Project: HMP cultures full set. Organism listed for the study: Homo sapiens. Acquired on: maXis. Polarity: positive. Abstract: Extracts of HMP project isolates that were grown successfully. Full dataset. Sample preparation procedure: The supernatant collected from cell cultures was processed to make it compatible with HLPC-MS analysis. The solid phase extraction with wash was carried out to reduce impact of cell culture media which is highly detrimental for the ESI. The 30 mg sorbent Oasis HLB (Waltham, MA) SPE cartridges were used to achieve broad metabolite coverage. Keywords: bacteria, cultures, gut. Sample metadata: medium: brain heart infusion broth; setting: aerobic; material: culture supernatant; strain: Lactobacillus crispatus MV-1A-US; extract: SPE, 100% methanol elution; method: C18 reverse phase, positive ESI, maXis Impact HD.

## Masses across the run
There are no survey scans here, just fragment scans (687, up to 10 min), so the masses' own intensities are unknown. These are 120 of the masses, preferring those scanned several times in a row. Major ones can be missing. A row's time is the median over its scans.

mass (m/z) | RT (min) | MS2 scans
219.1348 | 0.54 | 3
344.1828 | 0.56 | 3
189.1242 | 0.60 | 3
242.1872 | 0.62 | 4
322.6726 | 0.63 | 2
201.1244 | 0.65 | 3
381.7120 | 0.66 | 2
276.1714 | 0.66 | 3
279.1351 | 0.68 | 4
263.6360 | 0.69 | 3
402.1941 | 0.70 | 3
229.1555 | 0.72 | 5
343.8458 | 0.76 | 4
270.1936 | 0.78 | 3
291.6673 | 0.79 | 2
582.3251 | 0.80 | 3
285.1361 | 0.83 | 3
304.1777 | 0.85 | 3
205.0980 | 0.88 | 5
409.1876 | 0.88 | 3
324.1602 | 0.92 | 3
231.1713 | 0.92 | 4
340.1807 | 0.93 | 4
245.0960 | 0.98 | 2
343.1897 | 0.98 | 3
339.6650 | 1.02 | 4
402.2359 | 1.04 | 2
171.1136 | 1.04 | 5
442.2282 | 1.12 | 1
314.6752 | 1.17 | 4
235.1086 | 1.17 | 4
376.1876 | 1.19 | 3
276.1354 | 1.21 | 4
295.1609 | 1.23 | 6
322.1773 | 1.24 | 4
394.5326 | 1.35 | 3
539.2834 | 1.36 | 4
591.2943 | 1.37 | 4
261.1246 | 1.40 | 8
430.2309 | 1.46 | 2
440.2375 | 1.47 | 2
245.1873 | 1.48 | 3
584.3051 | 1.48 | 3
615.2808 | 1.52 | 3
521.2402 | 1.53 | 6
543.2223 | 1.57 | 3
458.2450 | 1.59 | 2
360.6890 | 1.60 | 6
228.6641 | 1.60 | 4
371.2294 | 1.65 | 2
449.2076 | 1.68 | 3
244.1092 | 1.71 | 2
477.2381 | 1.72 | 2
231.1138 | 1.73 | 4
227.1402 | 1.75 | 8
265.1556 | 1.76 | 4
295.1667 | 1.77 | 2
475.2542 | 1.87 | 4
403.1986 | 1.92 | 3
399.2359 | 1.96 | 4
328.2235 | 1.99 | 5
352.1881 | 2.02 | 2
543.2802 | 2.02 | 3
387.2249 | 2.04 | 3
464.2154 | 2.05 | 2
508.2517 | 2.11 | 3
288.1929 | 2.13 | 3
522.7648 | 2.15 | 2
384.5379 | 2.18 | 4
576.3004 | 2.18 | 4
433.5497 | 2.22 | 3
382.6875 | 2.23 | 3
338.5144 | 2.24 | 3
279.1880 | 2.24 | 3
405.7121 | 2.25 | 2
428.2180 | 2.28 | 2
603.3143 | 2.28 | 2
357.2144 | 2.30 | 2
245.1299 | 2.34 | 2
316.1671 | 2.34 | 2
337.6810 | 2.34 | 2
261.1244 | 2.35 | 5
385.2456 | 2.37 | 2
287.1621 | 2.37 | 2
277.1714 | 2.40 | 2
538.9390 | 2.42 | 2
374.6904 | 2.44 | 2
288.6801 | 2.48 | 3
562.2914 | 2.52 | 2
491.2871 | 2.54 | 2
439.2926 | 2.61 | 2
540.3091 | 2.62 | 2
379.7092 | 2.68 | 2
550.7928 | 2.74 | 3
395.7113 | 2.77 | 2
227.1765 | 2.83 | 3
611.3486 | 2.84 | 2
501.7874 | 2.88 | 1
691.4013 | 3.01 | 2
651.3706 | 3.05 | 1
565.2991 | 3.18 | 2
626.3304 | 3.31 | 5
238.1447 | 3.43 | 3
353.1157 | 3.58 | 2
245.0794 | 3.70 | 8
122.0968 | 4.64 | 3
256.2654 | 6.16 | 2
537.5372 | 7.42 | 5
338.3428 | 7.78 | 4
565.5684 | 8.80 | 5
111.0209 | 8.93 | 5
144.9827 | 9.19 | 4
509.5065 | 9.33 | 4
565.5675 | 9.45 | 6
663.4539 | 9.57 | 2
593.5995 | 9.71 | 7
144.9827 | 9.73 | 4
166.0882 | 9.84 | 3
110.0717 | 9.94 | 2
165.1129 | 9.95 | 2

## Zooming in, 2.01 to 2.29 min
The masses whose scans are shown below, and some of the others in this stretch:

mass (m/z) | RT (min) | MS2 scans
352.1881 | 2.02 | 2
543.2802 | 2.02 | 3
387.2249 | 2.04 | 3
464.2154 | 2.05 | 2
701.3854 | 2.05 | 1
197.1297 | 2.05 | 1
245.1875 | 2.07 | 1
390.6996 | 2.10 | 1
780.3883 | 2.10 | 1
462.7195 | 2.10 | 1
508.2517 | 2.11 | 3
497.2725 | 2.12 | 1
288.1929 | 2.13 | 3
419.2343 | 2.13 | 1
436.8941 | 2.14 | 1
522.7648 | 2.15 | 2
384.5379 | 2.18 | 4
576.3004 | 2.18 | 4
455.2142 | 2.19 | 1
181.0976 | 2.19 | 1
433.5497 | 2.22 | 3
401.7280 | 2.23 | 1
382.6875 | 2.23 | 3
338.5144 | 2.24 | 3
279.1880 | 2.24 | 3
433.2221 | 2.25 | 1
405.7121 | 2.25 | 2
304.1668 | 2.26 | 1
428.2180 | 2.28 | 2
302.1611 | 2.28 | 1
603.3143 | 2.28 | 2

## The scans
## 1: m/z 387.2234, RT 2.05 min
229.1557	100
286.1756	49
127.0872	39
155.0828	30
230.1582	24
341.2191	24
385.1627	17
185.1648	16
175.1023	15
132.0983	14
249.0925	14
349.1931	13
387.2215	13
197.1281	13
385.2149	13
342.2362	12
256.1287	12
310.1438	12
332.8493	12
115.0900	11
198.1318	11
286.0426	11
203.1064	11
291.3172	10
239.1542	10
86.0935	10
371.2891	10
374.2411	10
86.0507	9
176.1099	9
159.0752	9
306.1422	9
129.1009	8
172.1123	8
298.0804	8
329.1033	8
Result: Composition C17H31N4O6+; not identified further.
Peak formulas, by exact mass: 127.0872: C6H11N2O+; 155.0828: C7H11N2O2+; 172.1123: C12H14N+; 185.1648: C10H21N2O+; 197.1281: C10H17N2O2+; 203.1064: C13H15O2+; 229.1557: C11H21N2O3+; 239.1542: C16H19N2+; 256.1287: C11H18N3O4+; 286.1756: C13H24N3O4+; 341.2191: C16H29N4O4+

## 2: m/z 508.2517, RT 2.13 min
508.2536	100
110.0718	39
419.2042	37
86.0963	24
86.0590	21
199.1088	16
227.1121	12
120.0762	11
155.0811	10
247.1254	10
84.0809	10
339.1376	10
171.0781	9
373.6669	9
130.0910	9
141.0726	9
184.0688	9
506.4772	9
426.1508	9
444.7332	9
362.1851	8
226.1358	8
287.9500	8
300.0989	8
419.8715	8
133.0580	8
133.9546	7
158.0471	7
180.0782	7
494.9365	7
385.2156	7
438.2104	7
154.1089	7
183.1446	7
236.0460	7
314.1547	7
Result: C22H34N7O7+; most likely C22H33N7O7 as [M+H]+. No structure assigned. This scan alone may not settle the call.
Structure candidates for C22H33N7O7 [M+H]+, most likely first: 0.17 CCC(C)C(NC(=O)CNC(=O)C1CCC(=O)N1)C(=O)NC(Cc1cnc[nH]1)C(=O)NC(C)C(=O)O (in silico); 0.83 something else
Peak formulas, by exact mass: 84.0809: C5H10N+; 86.0963: C5H12N+; 110.0718: C5H8N3+; 154.1089: C6H12N5+; 155.0811: C7H11N2O2+; 158.0471: C7H4N5+; 171.0781: C7H11N2O3+; 180.0782: C8H10N3O2+; 199.1088: C9H15N2O3+; 247.1254: C17H15N2+; 300.0989: C15H14N3O4+; 362.1851: C17H24N5O4+; 419.2042: C19H27N6O5+; 438.2104: C18H28N7O6+; 508.2536: C22H34N7O7+ precursor

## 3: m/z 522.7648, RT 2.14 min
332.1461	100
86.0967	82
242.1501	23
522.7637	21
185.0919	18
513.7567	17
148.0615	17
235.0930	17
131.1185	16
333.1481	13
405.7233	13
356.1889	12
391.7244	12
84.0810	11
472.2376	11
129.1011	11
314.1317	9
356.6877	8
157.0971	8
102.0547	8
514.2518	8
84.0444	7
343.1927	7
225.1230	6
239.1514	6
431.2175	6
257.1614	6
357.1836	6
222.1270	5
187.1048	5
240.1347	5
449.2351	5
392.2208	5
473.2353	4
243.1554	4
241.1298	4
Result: Low-mass fragments fit 102.0547 C4H8NO2+, 86.0967 C5H12N+, 84.0810 C5H10N+, 84.0444 C4H6NO+. Commonly read as 86.0967 (leucine or isoleucine immonium), though other structures fit.

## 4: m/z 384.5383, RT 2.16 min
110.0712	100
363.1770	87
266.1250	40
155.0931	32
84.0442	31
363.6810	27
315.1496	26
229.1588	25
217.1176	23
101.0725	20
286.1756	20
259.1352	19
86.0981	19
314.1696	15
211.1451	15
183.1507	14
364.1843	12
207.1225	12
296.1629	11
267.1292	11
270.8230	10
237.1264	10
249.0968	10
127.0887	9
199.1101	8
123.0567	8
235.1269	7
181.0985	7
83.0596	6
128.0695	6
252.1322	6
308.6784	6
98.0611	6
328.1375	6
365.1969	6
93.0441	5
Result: Low-mass fragments fit 98.0611 C5H8NO+, 84.0442 C4H6NO+. Commonly read as 84.0442 (glutamate or glutamine fragment), though other structures fit.

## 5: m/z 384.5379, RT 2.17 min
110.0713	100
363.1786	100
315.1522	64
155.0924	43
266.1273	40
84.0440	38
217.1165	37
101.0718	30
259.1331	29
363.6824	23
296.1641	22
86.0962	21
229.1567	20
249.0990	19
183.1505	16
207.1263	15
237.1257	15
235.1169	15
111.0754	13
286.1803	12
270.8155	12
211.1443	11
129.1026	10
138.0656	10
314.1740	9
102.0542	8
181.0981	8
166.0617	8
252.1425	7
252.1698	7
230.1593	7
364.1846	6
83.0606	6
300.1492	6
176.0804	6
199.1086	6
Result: Low-mass fragments fit 102.0542 C4H8NO2+, 101.0718 C4H9N2O+, 86.0962 C5H12N+, 83.0606 C4H7N2+. Commonly read as 86.0962 (leucine or isoleucine immonium), though other structures fit.

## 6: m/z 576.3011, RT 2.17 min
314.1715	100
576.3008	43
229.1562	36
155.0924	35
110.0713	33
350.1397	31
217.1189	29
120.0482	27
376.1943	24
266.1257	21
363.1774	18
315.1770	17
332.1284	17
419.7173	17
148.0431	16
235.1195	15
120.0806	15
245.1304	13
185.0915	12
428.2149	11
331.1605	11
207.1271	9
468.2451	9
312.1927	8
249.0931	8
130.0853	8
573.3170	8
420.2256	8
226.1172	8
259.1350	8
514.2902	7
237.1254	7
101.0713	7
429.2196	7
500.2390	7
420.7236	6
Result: Best ion formula, uncertain: C28H42N5O8+. This scan alone may not settle the call.
Peak formulas, by exact mass: 101.0713: C4H9N2O+; 110.0713: C5H8N3+; 155.0924: C6H11N4O+; 185.0915: C8H13N2O3+; 217.1189: C9H17N2O4+; 229.1562: C11H21N2O3+; 237.1254: C12H17N2O3+; 245.1304: C14H17N2O2+; 249.0931: C17H13O2+; 259.1350: C16H19O3+; 312.1927: C15H26N3O4+; 314.1715: C14H24N3O5+; 331.1605: C13H23N4O6+; 332.1284: C18H20O6+•; 363.1774: C15H27N2O8+; 376.1943: C15H28N4O7+•; 420.2256: C20H30N5O5+; 428.2149: C18H30N5O7+; 429.2196: C27H29N2O3+; 468.2451: C21H34N5O7+; 500.2390: C26H34N3O7+; 576.3008: C28H42N5O8+ precursor

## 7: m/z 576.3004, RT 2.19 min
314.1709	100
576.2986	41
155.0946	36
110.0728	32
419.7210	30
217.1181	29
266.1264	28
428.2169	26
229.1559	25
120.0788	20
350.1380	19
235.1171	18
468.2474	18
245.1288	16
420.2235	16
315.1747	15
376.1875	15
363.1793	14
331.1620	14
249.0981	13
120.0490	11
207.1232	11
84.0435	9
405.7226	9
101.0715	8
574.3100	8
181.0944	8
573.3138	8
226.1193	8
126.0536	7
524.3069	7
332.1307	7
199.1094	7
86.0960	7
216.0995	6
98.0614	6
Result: Best ion formula, uncertain: C28H42N5O8+. This scan alone may not settle the call.
Peak formulas, by exact mass: 86.0960: C5H12N+; 98.0614: C5H8NO+; 101.0715: C4H9N2O+; 181.0944: C4H13N4O4+; 199.1094: C9H15N2O3+; 217.1181: C9H17N2O4+; 226.1193: C10H16N3O3+; 229.1559: C11H21N2O3+; 235.1171: C10H19O6+; 245.1288: C14H17N2O2+; 266.1264: C11H16N5O3+; 314.1709: C14H24N3O5+; 331.1620: C13H23N4O6+; 350.1380: C16H20N3O6+; 376.1875: C19H26N3O5+; 420.2235: C20H30N5O5+; 576.2986: C28H42N5O8+ precursor

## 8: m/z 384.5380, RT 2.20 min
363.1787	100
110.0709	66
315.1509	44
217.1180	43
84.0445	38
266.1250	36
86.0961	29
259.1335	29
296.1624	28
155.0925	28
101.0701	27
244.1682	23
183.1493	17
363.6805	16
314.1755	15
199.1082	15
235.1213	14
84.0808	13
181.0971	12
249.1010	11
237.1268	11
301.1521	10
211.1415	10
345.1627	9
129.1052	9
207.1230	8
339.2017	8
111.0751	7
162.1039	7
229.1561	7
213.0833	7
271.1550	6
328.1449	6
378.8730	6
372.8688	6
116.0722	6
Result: Low-mass fragments fit 101.0701 C4H9N2O+, 86.0961 C5H12N+, 84.0808 C5H10N+, 84.0445 C4H6NO+. Commonly read as 86.0961 (leucine or isoleucine immonium), 84.0445 (glutamate or glutamine fragment), though other structures fit.

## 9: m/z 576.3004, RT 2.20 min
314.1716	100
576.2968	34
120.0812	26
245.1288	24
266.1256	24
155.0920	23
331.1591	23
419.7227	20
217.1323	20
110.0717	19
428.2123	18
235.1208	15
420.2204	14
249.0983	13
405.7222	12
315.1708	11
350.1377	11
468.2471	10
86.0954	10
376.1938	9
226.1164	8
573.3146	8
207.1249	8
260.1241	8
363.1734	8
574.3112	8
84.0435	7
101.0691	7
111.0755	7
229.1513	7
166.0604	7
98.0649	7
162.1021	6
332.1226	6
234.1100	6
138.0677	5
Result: Best ion formula, uncertain: C28H42N5O8+. This scan alone may not settle the call.
Peak formulas, by exact mass: 110.0717: C5H8N3+; 155.0920: C6H11N4O+; 162.1021: C9H12N3+; 166.0604: C7H8N3O2+; 207.1249: C10H15N4O+; 234.1100: C8H16N3O5+; 245.1288: C14H17N2O2+; 260.1241: C10H18N3O5+; 314.1716: C14H24N3O5+; 315.1708: C18H23N2O3+; 350.1377: C16H20N3O6+; 420.2204: C26H30NO4+

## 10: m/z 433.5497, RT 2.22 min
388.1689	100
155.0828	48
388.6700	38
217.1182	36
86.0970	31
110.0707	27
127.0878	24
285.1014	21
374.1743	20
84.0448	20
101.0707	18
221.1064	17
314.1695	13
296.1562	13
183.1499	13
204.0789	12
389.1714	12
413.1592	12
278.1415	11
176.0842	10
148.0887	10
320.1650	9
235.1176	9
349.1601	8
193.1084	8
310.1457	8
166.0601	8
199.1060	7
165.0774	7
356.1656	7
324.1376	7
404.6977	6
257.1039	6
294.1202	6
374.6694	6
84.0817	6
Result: Low-mass fragments fit 127.0878 C6H11N2O+, 101.0707 C4H9N2O+, 86.0970 C5H12N+, 84.0817 C5H10N+, 84.0448 C4H6NO+. Commonly read as 86.0970 (leucine or isoleucine immonium), 84.0448 (glutamate or glutamine fragment), though other structures fit.

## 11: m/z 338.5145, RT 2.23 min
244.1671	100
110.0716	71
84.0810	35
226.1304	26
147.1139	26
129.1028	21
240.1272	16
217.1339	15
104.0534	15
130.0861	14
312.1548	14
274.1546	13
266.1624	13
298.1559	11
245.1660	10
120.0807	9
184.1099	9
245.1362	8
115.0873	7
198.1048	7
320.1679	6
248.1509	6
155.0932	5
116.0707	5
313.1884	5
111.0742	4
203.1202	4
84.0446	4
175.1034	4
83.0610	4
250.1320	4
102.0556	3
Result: Low-mass fragments fit 116.0707 C5H10NO2+, 115.0873 C5H11N2O+, 84.0810 C5H10N+. Commonly read as 84.0810 (lysine or pipecolate immonium), though other structures fit.

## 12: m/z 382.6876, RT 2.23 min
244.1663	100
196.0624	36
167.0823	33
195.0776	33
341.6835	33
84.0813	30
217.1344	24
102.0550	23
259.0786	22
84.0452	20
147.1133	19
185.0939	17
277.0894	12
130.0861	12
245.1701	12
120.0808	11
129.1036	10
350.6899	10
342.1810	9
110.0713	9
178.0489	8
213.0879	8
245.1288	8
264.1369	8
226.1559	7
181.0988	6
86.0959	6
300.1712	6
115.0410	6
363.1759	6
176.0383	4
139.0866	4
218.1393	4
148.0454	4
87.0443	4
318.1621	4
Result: Low-mass fragments fit 129.1036 C6H13N2O+, 102.0550 C4H8NO2+, 86.0959 C5H12N+, 84.0813 C5H10N+, 84.0452 C4H6NO+. Commonly read as 84.0813 (lysine or pipecolate immonium), 84.0452 (glutamate or glutamine fragment), though other structures fit.

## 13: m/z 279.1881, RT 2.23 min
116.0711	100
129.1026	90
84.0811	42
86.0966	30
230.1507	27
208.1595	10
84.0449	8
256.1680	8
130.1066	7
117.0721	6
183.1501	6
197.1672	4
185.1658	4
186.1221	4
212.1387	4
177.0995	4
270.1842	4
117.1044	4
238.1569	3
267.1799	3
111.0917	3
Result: Low-mass fragments fit 86.0966 C5H12N+, 84.0811 C5H10N+. Commonly read as 86.0966 (leucine or isoleucine immonium), 84.0811 (lysine or pipecolate immonium), though other structures fit.

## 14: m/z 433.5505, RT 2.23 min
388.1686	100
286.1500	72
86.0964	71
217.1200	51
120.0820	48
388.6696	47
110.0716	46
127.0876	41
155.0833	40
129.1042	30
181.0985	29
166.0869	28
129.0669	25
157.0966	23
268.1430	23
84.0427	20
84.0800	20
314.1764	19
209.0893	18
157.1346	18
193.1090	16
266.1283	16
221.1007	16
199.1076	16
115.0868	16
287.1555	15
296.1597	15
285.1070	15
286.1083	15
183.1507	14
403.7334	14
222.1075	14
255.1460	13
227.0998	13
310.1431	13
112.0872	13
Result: Low-mass fragments fit 157.1346 C8H17N2O+, 127.0876 C6H11N2O+, 115.0868 C5H11N2O+, 86.0964 C5H12N+, 84.0800 C5H10N+. Commonly read as 86.0964 (leucine or isoleucine immonium), 84.0800 (lysine or pipecolate immonium), though other structures fit.

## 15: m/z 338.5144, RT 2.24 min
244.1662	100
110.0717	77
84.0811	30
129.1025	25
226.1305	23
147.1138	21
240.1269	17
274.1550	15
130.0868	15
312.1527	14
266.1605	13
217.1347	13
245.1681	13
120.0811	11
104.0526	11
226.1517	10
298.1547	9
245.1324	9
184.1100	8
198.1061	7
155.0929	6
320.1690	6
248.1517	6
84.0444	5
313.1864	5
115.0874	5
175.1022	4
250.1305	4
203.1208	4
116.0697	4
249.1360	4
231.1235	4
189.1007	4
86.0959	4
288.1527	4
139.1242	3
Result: Low-mass fragments fit 84.0811 C5H10N+, 84.0444 C4H6NO+. Commonly read as 84.0811 (lysine or pipecolate immonium), though other structures fit.

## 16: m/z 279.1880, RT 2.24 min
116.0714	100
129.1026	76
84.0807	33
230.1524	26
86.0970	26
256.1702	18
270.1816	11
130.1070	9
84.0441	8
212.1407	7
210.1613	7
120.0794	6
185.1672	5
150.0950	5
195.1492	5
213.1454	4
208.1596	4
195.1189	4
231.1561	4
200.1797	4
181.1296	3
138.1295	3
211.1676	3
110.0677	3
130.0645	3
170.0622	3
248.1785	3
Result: Low-mass fragments fit 86.0970 C5H12N+, 84.0807 C5H10N+. Commonly read as 86.0970 (leucine or isoleucine immonium), 84.0807 (lysine or pipecolate immonium), though other structures fit.

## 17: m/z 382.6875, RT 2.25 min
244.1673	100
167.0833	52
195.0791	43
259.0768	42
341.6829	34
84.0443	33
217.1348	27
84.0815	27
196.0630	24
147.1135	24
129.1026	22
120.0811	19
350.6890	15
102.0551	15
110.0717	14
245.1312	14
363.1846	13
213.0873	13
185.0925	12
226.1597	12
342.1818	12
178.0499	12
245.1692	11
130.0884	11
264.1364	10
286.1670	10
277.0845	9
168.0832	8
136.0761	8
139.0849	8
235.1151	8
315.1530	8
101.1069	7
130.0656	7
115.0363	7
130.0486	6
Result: Low-mass fragments fit 130.0656 C9H8N+, 102.0551 C4H8NO2+, 101.1069 C5H13N2+, 84.0815 C5H10N+, 84.0443 C4H6NO+. Commonly read as 84.0815 (lysine or pipecolate immonium), 84.0443 (glutamate or glutamine fragment), though other structures fit.

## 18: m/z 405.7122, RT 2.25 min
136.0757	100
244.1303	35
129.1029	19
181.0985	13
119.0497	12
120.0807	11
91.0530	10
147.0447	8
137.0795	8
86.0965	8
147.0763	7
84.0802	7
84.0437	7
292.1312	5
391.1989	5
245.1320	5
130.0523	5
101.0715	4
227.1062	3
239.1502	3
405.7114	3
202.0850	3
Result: Low-mass fragments fit 147.0763 C5H11N2O3+, 86.0965 C5H12N+, 84.0802 C5H10N+.

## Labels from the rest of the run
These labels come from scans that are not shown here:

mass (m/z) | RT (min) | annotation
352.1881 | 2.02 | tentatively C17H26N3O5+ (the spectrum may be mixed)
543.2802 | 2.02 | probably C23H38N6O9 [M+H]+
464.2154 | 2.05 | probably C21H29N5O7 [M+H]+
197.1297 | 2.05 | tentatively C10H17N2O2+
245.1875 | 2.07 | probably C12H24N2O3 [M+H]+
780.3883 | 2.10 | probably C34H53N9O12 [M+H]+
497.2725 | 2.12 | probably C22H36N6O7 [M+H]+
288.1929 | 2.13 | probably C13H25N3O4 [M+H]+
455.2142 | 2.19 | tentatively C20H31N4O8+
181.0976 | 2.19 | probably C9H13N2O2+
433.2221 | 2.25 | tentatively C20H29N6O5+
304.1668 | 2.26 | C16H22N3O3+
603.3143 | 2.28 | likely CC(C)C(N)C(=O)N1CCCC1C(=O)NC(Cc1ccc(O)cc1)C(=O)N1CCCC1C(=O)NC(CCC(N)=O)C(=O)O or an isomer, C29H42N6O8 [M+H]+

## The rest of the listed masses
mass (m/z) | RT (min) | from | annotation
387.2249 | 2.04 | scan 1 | C17H31N4O6+
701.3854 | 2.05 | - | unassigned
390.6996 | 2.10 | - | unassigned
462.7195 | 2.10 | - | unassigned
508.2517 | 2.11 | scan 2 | probably C22H33N7O7 [M+H]+
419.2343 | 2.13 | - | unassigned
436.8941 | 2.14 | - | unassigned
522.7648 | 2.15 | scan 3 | unassigned
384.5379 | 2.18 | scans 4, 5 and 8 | unassigned
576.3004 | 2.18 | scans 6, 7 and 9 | tentatively C28H42N5O8+
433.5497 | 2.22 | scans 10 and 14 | unassigned
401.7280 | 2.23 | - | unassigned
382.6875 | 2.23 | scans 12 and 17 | unassigned
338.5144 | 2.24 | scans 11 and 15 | unassigned
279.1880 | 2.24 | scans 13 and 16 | unassigned
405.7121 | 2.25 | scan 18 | unassigned
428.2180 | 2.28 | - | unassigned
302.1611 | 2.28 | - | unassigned